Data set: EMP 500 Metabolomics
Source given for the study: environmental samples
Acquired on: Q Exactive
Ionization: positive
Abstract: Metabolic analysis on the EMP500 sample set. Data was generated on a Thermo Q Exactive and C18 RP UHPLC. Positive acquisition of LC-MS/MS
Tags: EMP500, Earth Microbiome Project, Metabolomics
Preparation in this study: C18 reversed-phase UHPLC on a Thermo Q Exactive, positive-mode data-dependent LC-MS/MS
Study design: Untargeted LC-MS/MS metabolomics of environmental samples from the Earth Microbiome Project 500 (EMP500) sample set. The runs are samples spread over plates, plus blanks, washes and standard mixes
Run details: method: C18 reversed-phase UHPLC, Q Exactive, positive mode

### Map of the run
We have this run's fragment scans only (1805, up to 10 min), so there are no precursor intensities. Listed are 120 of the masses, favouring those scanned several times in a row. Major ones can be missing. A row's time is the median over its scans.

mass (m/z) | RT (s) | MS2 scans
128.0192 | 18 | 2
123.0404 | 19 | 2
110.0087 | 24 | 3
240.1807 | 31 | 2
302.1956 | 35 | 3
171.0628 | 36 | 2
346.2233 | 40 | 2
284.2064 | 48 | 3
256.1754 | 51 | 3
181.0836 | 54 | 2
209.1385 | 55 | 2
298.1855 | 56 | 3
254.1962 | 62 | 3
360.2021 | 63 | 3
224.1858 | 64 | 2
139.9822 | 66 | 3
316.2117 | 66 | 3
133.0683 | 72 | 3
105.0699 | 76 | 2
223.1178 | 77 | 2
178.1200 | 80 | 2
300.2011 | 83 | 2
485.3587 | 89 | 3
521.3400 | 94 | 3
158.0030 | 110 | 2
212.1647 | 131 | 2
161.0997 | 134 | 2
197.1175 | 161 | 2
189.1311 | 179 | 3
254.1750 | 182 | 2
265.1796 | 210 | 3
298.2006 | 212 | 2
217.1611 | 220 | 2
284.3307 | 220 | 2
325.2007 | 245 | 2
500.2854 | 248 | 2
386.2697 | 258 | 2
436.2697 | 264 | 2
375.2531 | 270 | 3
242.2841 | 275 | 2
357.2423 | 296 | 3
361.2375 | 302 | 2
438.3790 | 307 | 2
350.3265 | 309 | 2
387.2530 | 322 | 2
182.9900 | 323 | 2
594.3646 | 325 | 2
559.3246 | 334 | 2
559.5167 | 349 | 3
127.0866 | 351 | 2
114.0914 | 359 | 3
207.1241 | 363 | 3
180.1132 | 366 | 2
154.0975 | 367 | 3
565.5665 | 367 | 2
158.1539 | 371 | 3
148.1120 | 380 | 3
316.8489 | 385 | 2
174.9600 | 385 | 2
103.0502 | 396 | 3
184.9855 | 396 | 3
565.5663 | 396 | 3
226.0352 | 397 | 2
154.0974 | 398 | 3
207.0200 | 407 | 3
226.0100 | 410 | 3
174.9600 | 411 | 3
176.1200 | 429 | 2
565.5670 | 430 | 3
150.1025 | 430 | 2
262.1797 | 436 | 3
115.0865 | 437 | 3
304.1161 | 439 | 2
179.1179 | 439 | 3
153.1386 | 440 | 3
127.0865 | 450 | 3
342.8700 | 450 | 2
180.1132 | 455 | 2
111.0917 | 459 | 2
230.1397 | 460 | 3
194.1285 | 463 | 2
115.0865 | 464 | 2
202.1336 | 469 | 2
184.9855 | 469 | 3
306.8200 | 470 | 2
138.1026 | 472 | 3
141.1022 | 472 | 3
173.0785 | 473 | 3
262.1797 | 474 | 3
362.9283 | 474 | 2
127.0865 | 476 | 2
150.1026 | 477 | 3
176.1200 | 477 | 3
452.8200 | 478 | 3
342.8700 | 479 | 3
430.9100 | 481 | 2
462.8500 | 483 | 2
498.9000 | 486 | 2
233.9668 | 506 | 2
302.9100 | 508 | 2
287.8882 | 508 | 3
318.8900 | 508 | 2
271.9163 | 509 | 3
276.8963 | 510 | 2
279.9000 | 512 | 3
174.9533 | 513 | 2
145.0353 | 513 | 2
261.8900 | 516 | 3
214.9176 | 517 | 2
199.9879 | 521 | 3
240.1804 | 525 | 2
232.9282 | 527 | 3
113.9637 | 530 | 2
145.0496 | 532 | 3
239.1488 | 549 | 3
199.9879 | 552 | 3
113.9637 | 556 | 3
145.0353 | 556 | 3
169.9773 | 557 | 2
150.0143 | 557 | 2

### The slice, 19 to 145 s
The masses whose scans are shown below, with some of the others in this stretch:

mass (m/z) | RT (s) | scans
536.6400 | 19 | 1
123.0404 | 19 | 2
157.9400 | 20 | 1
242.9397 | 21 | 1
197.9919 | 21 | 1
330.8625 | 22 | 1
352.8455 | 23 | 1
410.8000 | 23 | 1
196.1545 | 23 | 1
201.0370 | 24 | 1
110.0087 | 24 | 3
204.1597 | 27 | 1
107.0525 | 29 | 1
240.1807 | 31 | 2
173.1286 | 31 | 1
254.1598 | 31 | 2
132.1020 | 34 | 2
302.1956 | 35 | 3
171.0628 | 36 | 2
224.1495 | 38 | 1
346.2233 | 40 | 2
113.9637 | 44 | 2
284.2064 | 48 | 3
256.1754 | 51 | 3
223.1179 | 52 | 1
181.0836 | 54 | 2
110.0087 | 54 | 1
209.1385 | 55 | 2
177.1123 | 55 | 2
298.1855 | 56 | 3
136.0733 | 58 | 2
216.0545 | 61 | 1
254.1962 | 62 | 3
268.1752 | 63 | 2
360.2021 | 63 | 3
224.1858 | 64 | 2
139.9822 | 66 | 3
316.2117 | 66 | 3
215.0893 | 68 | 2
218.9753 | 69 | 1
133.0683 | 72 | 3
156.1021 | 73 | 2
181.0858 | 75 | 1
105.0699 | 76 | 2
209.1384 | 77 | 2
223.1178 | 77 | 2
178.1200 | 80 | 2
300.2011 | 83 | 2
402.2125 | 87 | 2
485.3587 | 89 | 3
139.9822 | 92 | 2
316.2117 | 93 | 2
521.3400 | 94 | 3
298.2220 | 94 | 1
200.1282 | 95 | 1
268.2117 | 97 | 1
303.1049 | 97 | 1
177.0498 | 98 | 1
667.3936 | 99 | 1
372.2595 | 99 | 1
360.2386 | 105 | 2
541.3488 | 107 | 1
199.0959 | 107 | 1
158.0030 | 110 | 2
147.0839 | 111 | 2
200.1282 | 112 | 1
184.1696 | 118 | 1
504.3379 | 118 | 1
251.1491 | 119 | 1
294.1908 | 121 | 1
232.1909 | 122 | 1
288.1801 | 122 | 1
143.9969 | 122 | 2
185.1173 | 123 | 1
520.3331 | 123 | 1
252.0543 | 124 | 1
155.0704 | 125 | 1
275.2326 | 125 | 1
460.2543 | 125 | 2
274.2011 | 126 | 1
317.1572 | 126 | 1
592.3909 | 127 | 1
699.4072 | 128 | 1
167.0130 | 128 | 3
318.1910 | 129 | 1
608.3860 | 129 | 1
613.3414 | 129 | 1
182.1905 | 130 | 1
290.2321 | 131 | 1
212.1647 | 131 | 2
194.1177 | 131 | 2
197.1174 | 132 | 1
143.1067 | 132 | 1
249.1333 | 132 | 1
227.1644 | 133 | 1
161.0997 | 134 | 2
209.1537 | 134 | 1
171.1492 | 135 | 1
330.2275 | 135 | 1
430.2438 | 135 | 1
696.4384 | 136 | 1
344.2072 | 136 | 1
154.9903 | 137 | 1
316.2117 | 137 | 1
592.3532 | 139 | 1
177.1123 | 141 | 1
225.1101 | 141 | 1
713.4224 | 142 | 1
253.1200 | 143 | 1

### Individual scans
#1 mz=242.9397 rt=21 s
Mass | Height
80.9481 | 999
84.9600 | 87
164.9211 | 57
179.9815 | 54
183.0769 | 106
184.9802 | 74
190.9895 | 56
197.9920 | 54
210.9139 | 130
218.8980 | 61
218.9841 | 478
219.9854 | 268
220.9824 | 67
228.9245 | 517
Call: Likely inorganic or metal-containing ion.

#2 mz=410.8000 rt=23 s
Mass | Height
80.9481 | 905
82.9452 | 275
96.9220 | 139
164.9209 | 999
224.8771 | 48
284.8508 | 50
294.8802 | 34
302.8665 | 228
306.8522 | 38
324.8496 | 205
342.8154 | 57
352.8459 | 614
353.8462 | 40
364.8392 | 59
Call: Likely inorganic or metal-containing ion.

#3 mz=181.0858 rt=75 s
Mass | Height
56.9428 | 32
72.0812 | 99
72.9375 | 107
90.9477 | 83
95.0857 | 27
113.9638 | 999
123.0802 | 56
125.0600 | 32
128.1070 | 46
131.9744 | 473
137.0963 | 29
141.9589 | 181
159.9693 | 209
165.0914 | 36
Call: Ion formula probably C10H13O3+. Much of the strong signal is not assigned to this ion.

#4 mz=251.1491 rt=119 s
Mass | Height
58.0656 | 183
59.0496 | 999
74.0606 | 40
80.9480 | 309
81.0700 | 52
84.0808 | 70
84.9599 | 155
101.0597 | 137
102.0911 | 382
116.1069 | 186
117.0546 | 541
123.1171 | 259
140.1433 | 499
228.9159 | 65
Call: Likely formula C11H22O6 ([M+H]+, ion C11H23O6+). This scan alone may not settle the call.
Peaks: 59.0496 C3H7O+ (loss of C8H16O5); 81.0700 C6H9+; 101.0597 C5H9O2+ (loss of C6H14O4); 117.0546 C5H9O3+ (loss of C6H14O3); 123.1171 C9H15+

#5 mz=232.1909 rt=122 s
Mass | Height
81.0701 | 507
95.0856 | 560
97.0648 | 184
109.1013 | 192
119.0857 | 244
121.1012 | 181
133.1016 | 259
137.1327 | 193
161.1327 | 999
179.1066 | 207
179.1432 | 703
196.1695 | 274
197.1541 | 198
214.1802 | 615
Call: The ion is C12H26NO3+.
Peaks: 81.0701 C6H9+; 95.0856 C7H11+; 97.0648 C6H9O+; 109.1013 C8H13+; 119.0857 C9H11+; 121.1012 C9H13+; 133.1016 C10H13+; 137.1327 C10H17+; 161.1327 C12H17+; 179.1432 C12H19O+ (loss of 2 H2O + NH3); 196.1695 C12H22NO+ (loss of 2 H2O); 197.1541 C12H21O2+ (loss of H2O + NH3); 214.1802 C12H24NO2+ (loss of H2O)

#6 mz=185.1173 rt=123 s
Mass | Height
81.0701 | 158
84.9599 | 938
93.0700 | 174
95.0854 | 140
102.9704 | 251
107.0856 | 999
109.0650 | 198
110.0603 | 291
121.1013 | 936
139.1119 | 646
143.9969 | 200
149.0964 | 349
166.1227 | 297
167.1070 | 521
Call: Likely formula C10H16O3 ([M+H]+, ion C10H17O3+).
Peaks: 81.0701 C6H9+ (loss of C4H8O3); 93.0700 C7H9+ (loss of C3H8O3); 95.0854 C7H11+ (loss of C3H6O3); 107.0856 C8H11+ (loss of C2H6O3); 109.0650 C7H9O+ (loss of C3H8O2); 121.1013 C9H13+ (loss of CH2O2 + H2O); 139.1119 C9H15O+ (loss of CH2O2); 149.0964 C10H13O+ (loss of 2 H2O); 167.1070 C10H15O2+ (loss of H2O)

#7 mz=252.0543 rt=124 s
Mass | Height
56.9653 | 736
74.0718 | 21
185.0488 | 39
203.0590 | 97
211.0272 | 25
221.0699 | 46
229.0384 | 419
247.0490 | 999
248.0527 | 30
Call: Likely calcium adduct ion: CaC10H14NO4+.

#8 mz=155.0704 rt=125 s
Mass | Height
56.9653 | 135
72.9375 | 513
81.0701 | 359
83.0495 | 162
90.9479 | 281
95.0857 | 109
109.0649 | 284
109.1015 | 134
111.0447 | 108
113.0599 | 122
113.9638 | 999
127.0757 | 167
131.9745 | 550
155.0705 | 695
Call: The ion is C8H11O3+. Possibly formed in the source. Much of the strong signal is not assigned to this ion.

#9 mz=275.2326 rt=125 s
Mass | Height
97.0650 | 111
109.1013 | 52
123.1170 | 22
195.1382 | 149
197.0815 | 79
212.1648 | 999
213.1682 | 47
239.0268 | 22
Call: Ion formula probably C14H31N2O3+. This ion alone may not settle the call.
Peaks: 97.0650 C6H9O+; 109.1013 C8H13+; 212.1648 C12H22NO2+

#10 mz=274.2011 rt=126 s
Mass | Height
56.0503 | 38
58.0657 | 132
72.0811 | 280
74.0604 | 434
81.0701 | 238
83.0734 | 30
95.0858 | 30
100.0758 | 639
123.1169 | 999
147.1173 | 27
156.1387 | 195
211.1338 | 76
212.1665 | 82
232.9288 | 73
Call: Likely formula C14H27NO4 ([M+H]+, ion C14H28NO4+).
Peaks: 58.0657 C3H8N+; 72.0811 C4H10N+; 74.0604 C3H8NO+; 81.0701 C6H9+ (loss of C8H19NO4); 100.0758 C5H10NO+ (loss of C9H18O3); 123.1169 C9H15+ (loss of C5H13NO4); 156.1387 C9H18NO+ (loss of C5H10O3); 211.1338 C12H19O3+

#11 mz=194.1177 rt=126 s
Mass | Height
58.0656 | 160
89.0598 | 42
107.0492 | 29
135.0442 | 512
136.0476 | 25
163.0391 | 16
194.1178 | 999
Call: Likely formula C11H16NO2 ([M]+, ion C11H16NO2+).
Ranked candidates for C11H16NO2 [M]+: (4-carboxyphenyl)methyl-trimethylazanium, C[N+](C)(C)Cc1ccc(C(=O)O)cc1 0.57; (3-carboxyphenyl)methyl-trimethylazanium, C[N+](C)(C)Cc1cccc(C(=O)O)c1 0.06; not listed 0.37
Peaks: 58.0656 C3H8N+ (loss of C8H8O2); 107.0492 C7H7O+ (loss of C4H9NO); 135.0442 C8H7O2+ (loss of C3H9N); 194.1178 C11H16NO2+ precursor

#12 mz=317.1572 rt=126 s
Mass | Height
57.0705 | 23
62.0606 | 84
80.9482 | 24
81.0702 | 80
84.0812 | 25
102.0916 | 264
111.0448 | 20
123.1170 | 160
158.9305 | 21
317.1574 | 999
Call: By mass alone: 123.1170 C9H15+, 111.0448 C6H7O2+, 102.0916 C5H12NO+, 84.0812 C5H10N+, 81.0702 C6H9+, 62.0606 C2H8NO+, 57.0705 C4H9+.

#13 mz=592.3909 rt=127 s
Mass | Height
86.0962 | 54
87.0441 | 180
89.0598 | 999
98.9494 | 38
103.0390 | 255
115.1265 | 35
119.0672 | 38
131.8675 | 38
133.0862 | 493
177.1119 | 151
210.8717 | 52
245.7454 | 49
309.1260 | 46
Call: Likely formula C26H54O13 ([M+NH4]+, ion C26H58NO13+). Class: Organooxygen compounds.
Ranked candidates for C26H54O13 [M+NH4]+: CCOCCOCCOCCOCCOCCOCCOCCOCCOCCOCCOCCOCCO 0.16; OCCOCCOCCOCCOCCOCCCCOCCOCCOCCOCCOCCOCCO 0.09; not listed 0.75
Peaks: 87.0441 C4H7O2+; 89.0598 C4H9O2+; 103.0390 C4H7O3+; 133.0862 C6H13O3+; 177.1119 C8H17O4+

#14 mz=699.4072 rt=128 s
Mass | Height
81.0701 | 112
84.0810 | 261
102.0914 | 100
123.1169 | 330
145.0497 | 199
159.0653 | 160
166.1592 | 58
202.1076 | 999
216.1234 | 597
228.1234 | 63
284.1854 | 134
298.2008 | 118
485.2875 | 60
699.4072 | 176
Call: Ion formula probably C36H55N6O8+. This ion alone may not settle the call.
Peaks: 81.0701 C6H9+; 84.0810 C5H10N+; 102.0914 C5H12NO+; 123.1169 C9H15+; 145.0497 C6H9O4+; 159.0653 C7H11O4+; 166.1592 C11H20N+; 202.1076 C9H16NO4+; 216.1234 C10H18NO4+; 228.1234 C11H18NO4+; 284.1854 C15H26NO4+; 298.2008 C16H28NO4+; 699.4072 C36H55N6O8+ precursor

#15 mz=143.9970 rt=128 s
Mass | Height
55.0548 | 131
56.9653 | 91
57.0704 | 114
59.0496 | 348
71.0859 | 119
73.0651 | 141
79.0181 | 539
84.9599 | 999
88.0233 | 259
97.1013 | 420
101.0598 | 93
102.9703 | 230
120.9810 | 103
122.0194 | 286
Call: By mass alone: 79.0181 C5H3O+.

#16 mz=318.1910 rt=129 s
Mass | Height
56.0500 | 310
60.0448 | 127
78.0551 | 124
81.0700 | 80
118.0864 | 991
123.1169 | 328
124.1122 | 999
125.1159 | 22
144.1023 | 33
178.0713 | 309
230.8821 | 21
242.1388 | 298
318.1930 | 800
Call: Ion formula probably C15H28NO6+.
Peaks: 56.0500 C3H6N+; 60.0448 C2H6NO+; 78.0551 C2H8NO2+; 81.0700 C6H9+; 118.0864 C5H12NO2+; 123.1169 C9H15+ (loss of C6H13NO6); 124.1122 C8H14N+ (loss of C7H14O6); 178.0713 C6H12NO5+ (loss of C9H16O); 242.1388 C12H20NO4+ (loss of C3H8O2); 318.1930 C15H28NO6+ precursor

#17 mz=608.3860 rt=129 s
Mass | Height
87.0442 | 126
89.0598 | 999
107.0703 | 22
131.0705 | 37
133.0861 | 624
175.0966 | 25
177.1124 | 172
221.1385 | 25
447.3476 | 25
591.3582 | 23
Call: Tentative: HO-PEG13-OH (C26H54O14, [M+NH4]+), C(COCCO)OCCOCCOCCOCCOCCOCCOCCOCCOCCOCCOCCO, or a close isomer.
Peaks: 87.0442 C4H7O2+; 89.0598 C4H9O2+; 133.0861 C6H13O3+; 177.1124 C8H17O4+; 221.1385 C10H21O5+

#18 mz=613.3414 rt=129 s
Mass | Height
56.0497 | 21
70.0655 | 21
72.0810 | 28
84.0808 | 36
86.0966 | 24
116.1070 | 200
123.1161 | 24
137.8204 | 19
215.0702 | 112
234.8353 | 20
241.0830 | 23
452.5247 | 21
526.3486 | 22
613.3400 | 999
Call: Appears at about the same time as scan 17, and together they fit one molecule, C26H54O14, as [M+NH4]+ there and [M+Na]+ here. Without that clue: By mass alone: 123.1161 C9H15+, 86.0966 C5H12N+, 84.0808 C5H10N+, 72.0810 C4H10N+, 70.0655 C4H8N+, 56.0497 C3H6N+.

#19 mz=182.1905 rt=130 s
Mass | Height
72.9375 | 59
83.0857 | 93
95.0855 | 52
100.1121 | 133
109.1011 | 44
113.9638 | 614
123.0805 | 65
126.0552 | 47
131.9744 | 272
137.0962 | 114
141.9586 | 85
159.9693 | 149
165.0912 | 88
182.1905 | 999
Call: Ion formula probably C12H24N+. Much of the strong signal is not assigned to this ion.

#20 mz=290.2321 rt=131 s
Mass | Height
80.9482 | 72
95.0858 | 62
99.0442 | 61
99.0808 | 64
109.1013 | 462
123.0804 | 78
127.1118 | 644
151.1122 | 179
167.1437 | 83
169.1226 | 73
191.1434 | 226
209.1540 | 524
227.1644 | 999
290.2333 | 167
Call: Ion formula probably C15H32NO4+.
Peaks: 95.0858 C7H11+; 99.0442 C5H7O2+; 99.0808 C6H11O+ (loss of C9H21NO3); 109.1013 C8H13+; 123.0804 C8H11O+; 127.1118 C8H15O+ (loss of C7H17NO3); 151.1122 C10H15O+; 191.1434 C13H19O+; 209.1540 C13H21O2+; 227.1644 C13H23O3+; 290.2333 C15H32NO4+ precursor

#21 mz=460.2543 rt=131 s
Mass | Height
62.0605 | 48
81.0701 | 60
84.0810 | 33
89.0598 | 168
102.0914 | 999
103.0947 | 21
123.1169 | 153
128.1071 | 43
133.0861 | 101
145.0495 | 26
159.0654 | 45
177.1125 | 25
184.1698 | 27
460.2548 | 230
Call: Ion formula probably C22H38NO9+. This scan alone may not settle the call.
Peaks: 62.0605 C2H8NO+; 81.0701 C6H9+; 89.0598 C4H9O2+; 102.0914 C5H12NO+; 123.1169 C9H15+; 128.1071 C7H14NO+; 133.0861 C6H13O3+; 159.0654 C7H11O4+; 460.2548 C22H38NO9+ precursor

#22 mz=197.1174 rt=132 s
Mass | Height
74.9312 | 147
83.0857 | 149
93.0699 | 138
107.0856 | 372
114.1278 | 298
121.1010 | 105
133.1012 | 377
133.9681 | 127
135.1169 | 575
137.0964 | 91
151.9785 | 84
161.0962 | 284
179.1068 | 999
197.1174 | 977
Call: [M+H]+ of C11H16O3, probably Loliolide, CC1(C)CC(O)CC2(C)OC(=O)C=C12.
Ranked candidates for C11H16O3 [M+H]+: Loliolide, CC1(C)CC(O)CC2(C)OC(=O)C=C12 0.82; not listed 0.18
Peaks: 83.0857 C6H11+ (loss of C5H6O3); 93.0699 C7H9+ (loss of C4H8O3); 107.0856 C8H11+ (loss of C3H6O3); 121.1010 C9H13+ (loss of C2H4O3); 133.1012 C10H13+ (loss of CH2O2 + H2O); 135.1169 C10H15+ (loss of CH2O3); 137.0964 C9H13O+ (loss of C2H4O2); 161.0962 C11H13O+ (loss of 2 H2O); 179.1068 C11H15O2+ (loss of H2O); 197.1174 C11H17O3+ precursor

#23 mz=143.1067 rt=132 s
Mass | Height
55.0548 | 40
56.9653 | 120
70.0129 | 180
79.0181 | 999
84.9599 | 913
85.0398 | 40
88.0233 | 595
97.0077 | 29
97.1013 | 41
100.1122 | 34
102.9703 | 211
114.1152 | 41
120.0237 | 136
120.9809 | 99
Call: The ion is C8H15O2+. This scan alone may not settle the call. Much of the strong signal is not assigned to this ion.

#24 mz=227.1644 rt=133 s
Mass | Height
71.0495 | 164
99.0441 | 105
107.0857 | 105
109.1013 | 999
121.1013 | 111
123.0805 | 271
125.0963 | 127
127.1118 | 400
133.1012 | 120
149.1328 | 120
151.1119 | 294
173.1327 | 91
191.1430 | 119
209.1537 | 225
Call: Level 3: related to the [M+H]+ ion of 6-[(2Z)-pent-2-en-1-yl]oxan-2-one, CCC=CCC1CCCC(=O)O1, with +C3H6O (+58.0419 Da). Ion C13H23O3+, neutral C13H22O3. The scaffold is a hypothesis.
Peaks: 71.0495 C4H7O+ (loss of C9H16O2); 99.0441 C5H7O2+ (loss of C8H16O); 107.0857 C8H11+ (loss of C5H12O3); 109.1013 C8H13+ (loss of C5H10O3); 123.0805 C8H11O+ (loss of C5H12O2); 125.0963 C8H13O+ (loss of C5H10O2); 127.1118 C8H15O+ (loss of C5H8O2); 133.1012 C10H13+; 151.1119 C10H15O+ (loss of C3H8O2); 191.1430 C13H19O+ (loss of 2 H2O); 209.1537 C13H21O2+ (loss of H2O)

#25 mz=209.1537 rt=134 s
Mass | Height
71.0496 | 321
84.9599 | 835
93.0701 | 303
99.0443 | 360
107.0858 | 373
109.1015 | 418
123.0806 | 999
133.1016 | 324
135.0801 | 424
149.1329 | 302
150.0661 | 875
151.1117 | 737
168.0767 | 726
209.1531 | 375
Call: Elutes with scan 24, and the two masses fit one molecule, C13H22O3, as [M+H]+ there and [M+H-H2O]+ here. So this ion is probably C13H21O2+.
Ranked candidates for C13H20O2 [M+H]+: CC(=O)C=CC12OC1(C)CCCC2(C)C 0.12; hydroxy-beta-ionone, CC(=O)C=CC1=C(C)CC(O)CC1(C)C 0.09; not listed 0.79
Peaks: 71.0496 C4H7O+ (loss of C9H14O); 93.0701 C7H9+ (loss of C6H12O2); 99.0443 C5H7O2+ (loss of C8H14); 107.0858 C8H11+ (loss of C5H10O2); 109.1015 C8H13+ (loss of C5H8O2); 123.0806 C8H11O+ (loss of C5H10O); 133.1016 C10H13+ (loss of C3H8O2); 135.0801 C9H11O+ (loss of C4H10O); 149.1329 C11H17+ (loss of C2H4O2); 151.1117 C10H15O+ (loss of C3H6O); 209.1531 C13H21O2+ precursor

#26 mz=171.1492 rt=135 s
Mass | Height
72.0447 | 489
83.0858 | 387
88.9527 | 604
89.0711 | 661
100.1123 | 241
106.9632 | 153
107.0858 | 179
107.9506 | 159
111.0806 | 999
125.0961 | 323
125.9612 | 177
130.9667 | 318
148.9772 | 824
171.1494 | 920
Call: Ion formula probably C9H19N2O+.
Ranked candidates for C9H18N2O [M+H]+: 1-Cyclohexyl-3-ethylurea, CCNC(=O)NC1CCCCC1 0.22; not listed 0.78
Peaks: 72.0447 C3H6NO+ (loss of C6H13N); 83.0858 C6H11+ (loss of C3H8N2O); 89.0711 C3H9N2O+ (loss of C6H10); 100.1123 C6H14N+ (loss of C3H5NO); 107.0858 C8H11+; 111.0806 C7H11O+ (loss of C2H8N2); 125.0961 C8H13O+ (loss of CH6N2); 171.1494 C9H19N2O+ precursor

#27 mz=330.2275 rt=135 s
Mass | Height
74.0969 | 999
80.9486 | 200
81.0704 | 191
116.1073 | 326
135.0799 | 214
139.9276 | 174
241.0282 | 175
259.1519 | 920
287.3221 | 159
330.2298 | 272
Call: The ion is C17H32NO5+. This scan alone may not settle the call.
Peaks: 74.0969 C4H12N+; 81.0704 C6H9+; 116.1073 C6H14NO+; 135.0799 C9H11O+; 330.2298 C17H32NO5+ precursor

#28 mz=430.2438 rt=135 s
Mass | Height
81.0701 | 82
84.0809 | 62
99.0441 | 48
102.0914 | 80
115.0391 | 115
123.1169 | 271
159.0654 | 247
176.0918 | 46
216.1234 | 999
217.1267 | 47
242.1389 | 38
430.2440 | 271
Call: [M+H]+ of C21H35NO8, probably COC(=O)CCC(=O)OCCN1C(C)(C)CC(OC(=O)CCC(=O)OC)CC1(C)C.
Ranked candidates for C21H35NO8 [M+H]+: COC(=O)CCC(=O)OCCN1C(C)(C)CC(OC(=O)CCC(=O)OC)CC1(C)C 0.78; not listed 0.22
Peaks: 81.0701 C6H9+; 84.0809 C5H10N+ tetrahydropyridinium (piperidine type); 99.0441 C5H7O2+; 102.0914 C5H12NO+; 115.0391 C5H7O3+ from *C(=O)CCC(=O)OC; 123.1169 C9H15+; 159.0654 C7H11O4+ from *CCOC(=O)CCC(=O)OC; 176.0918 C7H14NO4+; 216.1234 C10H18NO4+; 430.2440 C21H36NO8+ precursor

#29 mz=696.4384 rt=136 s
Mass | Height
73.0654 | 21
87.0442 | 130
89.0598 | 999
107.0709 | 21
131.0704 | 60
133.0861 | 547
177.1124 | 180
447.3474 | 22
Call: [M+NH4]+ of C30H62O16, probably HO-PEG15-OH, OCCOCCOCCOCCOCCOCCOCCOCCOCCOCCOCCOCCOCCOCCOCCO.
Ranked candidates for C30H62O16 [M+NH4]+: HO-PEG15-OH, OCCOCCOCCOCCOCCOCCOCCOCCOCCOCCOCCOCCOCCOCCOCCO 0.89; not listed 0.11
Peaks: 87.0442 C4H7O2+; 89.0598 C4H9O2+ from *CCOCCO; 131.0704 C6H11O3+; 133.0861 C6H13O3+ from *CCOCCOCCO; 177.1124 C8H17O4+ from *CCOCCOCCOCCO

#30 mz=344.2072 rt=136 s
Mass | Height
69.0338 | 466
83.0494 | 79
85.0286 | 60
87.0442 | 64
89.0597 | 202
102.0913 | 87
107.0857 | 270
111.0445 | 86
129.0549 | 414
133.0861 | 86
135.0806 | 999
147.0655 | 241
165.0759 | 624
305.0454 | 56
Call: Ion formula probably C17H30NO6+.
Peaks: 69.0338 C4H5O+; 83.0494 C5H7O+; 85.0286 C4H5O2+; 87.0442 C4H7O2+; 89.0597 C4H9O2+; 107.0857 C8H11+; 111.0445 C6H7O2+; 129.0549 C6H9O3+; 133.0861 C6H13O3+; 135.0806 C9H11O+; 147.0655 C6H11O4+ (loss of C11H19NO2); 165.0759 C6H13O5+ (loss of C11H17NO)

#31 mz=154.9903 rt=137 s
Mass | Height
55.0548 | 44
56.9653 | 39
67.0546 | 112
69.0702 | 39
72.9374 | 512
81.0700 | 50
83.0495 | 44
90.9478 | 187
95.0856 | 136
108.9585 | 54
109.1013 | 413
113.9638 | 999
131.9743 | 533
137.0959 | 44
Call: Likely iron adduct ion: FeC4H7N2O+.

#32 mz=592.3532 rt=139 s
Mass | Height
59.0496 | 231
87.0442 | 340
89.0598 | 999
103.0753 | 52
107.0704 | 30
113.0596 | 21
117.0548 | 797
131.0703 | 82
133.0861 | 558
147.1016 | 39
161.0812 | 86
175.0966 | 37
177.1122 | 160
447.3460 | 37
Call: [M+NH4]+ of C25H50O14, probably COC(=O)COCCOCCOCCOCCOCCOCCOCCOCCOCCOCCOCCO. Class: Carboxylic acids and derivatives.
Ranked candidates for C25H50O14 [M+NH4]+: COC(=O)COCCOCCOCCOCCOCCOCCOCCOCCOCCOCCOCCO 0.72; not listed 0.28
Peaks: 59.0496 C3H7O+; 87.0442 C4H7O2+; 89.0598 C4H9O2+ from *CCOCCO; 103.0753 C5H11O2+; 117.0548 C5H9O3+; 131.0703 C6H11O3+; 133.0861 C6H13O3+ from *CCOCCOCCO; 161.0812 C7H13O4+; 177.1122 C8H17O4+ from *CCOCCOCCOCCO

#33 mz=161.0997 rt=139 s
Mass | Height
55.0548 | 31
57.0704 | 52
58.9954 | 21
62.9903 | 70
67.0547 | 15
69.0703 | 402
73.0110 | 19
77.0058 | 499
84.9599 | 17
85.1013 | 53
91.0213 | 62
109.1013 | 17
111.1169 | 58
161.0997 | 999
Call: Likely formula C8H16OS ([M+H]+, ion C8H17OS+).
Ranked candidates for C8H16OS [M+H]+: 1-sulfinyloctane, CCCCCCCC=S=O 0.22; 3-butyl-1-oxido-2,3,4,5-tetrahydrothiophen-1-ium, CCCCC1CC[S+]([O-])C1 0.04; 2,4,6-trimethylthiane 1-oxide, CC1CC(C)S(=O)C(C)C1 0.04; not listed 0.70
Peaks: 55.0548 C4H7+ (loss of C4H10OS); 57.0704 C4H9+ (loss of C4H8OS); 58.9954 C2H3S+ (loss of C6H14O); 62.9903 CH3OS+ (loss of C7H14); 69.0703 C5H9+ (loss of C3H8OS); 77.0058 C2H5OS+ (loss of C6H12); 85.1013 C6H13+ (loss of C2H4OS); 91.0213 C3H7OS+ (loss of C5H10); 111.1169 C8H15+ (loss of H2OS); 161.0997 C8H17OS+ precursor

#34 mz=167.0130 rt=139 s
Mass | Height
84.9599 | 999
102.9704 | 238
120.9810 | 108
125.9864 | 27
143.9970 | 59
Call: Likely inorganic or metal-containing ion.

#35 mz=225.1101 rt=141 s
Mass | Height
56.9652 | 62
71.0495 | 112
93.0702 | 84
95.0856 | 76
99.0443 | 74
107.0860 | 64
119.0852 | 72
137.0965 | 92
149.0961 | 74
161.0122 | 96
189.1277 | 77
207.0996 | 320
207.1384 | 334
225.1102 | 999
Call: Ion formula probably C10H18NaO4+.
Peaks: 71.0495 C4H7O+ (loss of C6H11NaO3); 93.0702 C7H9+; 95.0856 C7H11+ (loss of C3H7NaO4); 99.0443 C5H7O2+ (loss of C5H11NaO2); 107.0860 C8H11+; 119.0852 C9H11+; 137.0965 C9H13O+; 149.0961 C10H13O+; 207.0996 C10H16NaO3+ (loss of H2O); 225.1102 C10H18NaO4+ precursor

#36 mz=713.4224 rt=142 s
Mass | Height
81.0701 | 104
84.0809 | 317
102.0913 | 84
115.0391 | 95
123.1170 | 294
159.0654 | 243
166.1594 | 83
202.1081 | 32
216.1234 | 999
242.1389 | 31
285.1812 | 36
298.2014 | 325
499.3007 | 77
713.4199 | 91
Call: Ion formula probably C36H61N2O12+.
Peaks: 81.0701 C6H9+; 84.0809 C5H10N+; 102.0913 C5H12NO+; 115.0391 C5H7O3+; 123.1170 C9H15+; 159.0654 C7H11O4+; 166.1594 C11H20N+; 216.1234 C10H18NO4+; 298.2014 C16H28NO4+; 499.3007 C25H43N2O8+; 713.4199 C36H61N2O12+ precursor

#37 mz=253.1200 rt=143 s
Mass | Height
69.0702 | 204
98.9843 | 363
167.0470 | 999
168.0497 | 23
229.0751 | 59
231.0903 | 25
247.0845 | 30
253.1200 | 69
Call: Ion formula probably C10H22O5P+. Class: Organic phosphoric acids and derivatives.
Ranked candidates for C10H21O5P [M+H]+: CC(C)(CO)COP1(=O)OCC(C)(C)CO1 (in silico) 0.14; CCC(OP1(=O)OCC(C)(C)CO1)C(C)O 0.07; not listed 0.79
Peaks: 69.0702 C5H9+ (loss of C5H13O5P); 98.9843 H4O4P+ (loss of C10H18O); 167.0470 C5H12O4P+ (loss of C5H10O); 253.1200 C10H22O5P+ precursor

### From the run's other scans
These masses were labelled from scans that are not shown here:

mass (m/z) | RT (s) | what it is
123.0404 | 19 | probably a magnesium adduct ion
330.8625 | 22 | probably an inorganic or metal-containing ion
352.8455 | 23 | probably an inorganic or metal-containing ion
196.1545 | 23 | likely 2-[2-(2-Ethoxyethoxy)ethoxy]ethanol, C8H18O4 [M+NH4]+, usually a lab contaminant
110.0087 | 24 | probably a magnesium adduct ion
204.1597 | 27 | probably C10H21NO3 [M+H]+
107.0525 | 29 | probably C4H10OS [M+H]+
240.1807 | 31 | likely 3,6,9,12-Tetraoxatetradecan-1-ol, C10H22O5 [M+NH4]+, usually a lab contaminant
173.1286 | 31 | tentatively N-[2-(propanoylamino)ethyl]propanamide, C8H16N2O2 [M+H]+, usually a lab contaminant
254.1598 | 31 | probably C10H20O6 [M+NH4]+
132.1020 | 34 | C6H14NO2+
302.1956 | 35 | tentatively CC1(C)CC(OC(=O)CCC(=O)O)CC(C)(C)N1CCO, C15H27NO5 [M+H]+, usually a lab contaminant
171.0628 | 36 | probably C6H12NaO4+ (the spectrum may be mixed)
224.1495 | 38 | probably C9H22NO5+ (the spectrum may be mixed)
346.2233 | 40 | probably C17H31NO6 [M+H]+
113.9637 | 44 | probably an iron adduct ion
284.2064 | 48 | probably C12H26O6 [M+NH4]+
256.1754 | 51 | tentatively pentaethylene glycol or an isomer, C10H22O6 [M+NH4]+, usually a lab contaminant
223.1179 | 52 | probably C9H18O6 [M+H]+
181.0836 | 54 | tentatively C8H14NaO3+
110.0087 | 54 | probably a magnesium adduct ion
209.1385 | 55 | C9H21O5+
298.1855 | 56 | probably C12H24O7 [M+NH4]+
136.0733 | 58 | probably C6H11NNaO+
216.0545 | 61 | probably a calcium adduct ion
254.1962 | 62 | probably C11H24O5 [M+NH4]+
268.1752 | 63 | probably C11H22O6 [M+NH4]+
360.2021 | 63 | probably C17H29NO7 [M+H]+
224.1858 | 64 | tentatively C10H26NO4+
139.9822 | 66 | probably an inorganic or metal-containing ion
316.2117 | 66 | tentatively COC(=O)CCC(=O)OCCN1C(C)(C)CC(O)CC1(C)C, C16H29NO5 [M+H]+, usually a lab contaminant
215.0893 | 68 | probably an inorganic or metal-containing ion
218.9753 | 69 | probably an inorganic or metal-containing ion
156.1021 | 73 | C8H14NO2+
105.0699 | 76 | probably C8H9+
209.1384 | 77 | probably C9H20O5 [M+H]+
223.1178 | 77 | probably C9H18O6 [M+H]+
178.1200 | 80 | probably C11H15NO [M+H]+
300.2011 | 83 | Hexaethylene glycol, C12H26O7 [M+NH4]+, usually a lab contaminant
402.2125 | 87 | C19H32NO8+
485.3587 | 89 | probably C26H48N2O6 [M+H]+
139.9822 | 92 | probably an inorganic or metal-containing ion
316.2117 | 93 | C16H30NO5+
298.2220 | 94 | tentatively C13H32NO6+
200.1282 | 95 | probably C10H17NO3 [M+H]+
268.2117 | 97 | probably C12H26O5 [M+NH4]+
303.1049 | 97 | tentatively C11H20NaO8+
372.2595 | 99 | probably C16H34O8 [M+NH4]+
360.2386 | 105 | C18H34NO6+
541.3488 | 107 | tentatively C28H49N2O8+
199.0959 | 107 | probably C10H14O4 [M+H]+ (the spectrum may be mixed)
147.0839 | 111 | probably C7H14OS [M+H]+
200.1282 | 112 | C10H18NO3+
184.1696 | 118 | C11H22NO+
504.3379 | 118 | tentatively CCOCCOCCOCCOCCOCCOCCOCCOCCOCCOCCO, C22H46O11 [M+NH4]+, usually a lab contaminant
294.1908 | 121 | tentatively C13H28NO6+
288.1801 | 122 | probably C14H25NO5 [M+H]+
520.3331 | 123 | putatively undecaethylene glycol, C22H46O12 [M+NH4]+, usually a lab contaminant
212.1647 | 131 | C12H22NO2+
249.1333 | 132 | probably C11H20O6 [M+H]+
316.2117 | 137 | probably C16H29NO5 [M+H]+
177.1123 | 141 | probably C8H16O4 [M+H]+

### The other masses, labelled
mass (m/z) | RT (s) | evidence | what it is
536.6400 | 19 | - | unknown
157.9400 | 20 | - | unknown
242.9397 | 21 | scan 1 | probably an inorganic or metal-containing ion
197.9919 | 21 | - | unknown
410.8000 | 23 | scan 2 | probably an inorganic or metal-containing ion
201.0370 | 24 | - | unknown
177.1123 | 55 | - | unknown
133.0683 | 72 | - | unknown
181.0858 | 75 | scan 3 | tentatively C10H13O3+ (the spectrum may be mixed)
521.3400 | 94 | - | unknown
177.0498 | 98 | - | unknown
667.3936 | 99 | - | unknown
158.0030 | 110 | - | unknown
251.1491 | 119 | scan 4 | probably C11H22O6 [M+H]+
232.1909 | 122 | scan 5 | C12H26NO3+
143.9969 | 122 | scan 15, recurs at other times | unknown (perhaps background, or a peak's tail)
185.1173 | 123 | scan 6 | probably C10H16O3 [M+H]+
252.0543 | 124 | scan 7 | probably a calcium adduct ion
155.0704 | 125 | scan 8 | probably C8H11O3+ (the spectrum may be mixed)
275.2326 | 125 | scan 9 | tentatively C14H31N2O3+
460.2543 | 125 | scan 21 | tentatively C22H38NO9+
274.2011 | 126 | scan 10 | probably C14H27NO4 [M+H]+
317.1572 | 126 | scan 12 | unknown
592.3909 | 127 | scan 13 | probably C26H54O13 [M+NH4]+
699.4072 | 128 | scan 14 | tentatively C36H55N6O8+
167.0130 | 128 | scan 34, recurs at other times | probably an inorganic or metal-containing ion (perhaps background, or a peak's tail)
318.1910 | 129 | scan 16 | tentatively C15H28NO6+
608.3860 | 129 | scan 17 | tentatively HO-PEG13-OH or an isomer, C26H54O14 [M+NH4]+, usually a lab contaminant
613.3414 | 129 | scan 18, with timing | probably [M+Na]+ of the molecule that gives 608.3860 (tentatively HO-PEG13-OH or an isomer), usually a lab contaminant
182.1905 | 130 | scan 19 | tentatively C12H24N+ (the spectrum may be mixed)
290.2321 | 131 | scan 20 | tentatively C15H32NO4+
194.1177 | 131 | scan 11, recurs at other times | probably C11H16NO2 [M]+ (perhaps background, or a peak's tail)
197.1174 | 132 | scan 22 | likely Loliolide, C11H16O3 [M+H]+
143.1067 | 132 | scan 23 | probably C8H15O2+ (the spectrum may be mixed)
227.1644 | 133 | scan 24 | probably C13H22O3 [M+H]+
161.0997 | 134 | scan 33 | probably C8H16OS [M+H]+
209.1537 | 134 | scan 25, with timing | probably [M+H-H2O]+ of the molecule that gives 227.1644 (C13H22O3)
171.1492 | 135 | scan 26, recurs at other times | tentatively C9H19N2O+ (perhaps background, or a peak's tail)
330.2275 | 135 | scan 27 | probably C17H32NO5+
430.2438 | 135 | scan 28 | likely COC(=O)CCC(=O)OCCN1C(C)(C)CC(OC(=O)CCC(=O)OC)CC1(C)C, C21H35NO8 [M+H]+, usually a lab contaminant
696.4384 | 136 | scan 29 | likely HO-PEG15-OH, C30H62O16 [M+NH4]+, usually a lab contaminant
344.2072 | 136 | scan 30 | tentatively C17H30NO6+
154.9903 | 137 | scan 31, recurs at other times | probably an iron adduct ion (perhaps background, or a peak's tail)
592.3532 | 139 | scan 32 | likely COC(=O)COCCOCCOCCOCCOCCOCCOCCOCCOCCOCCOCCO, C25H50O14 [M+NH4]+, usually a lab contaminant
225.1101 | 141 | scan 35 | tentatively C10H18NaO4+
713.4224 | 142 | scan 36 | tentatively C36H61N2O12+
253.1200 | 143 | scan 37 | tentatively C10H22O5P+

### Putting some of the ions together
- At 129 s, 2 masses probably come from one molecule, tentatively HO-PEG13-OH or an isomer (C26H54O14), usually a lab contaminant: 608.3860 [M+NH4]+ and 613.3414 [M+Na]+.
- At 133 s, 2 masses probably come from one molecule, C13H22O3: 227.1644 [M+H]+ and 209.1537 [M+H-H2O]+.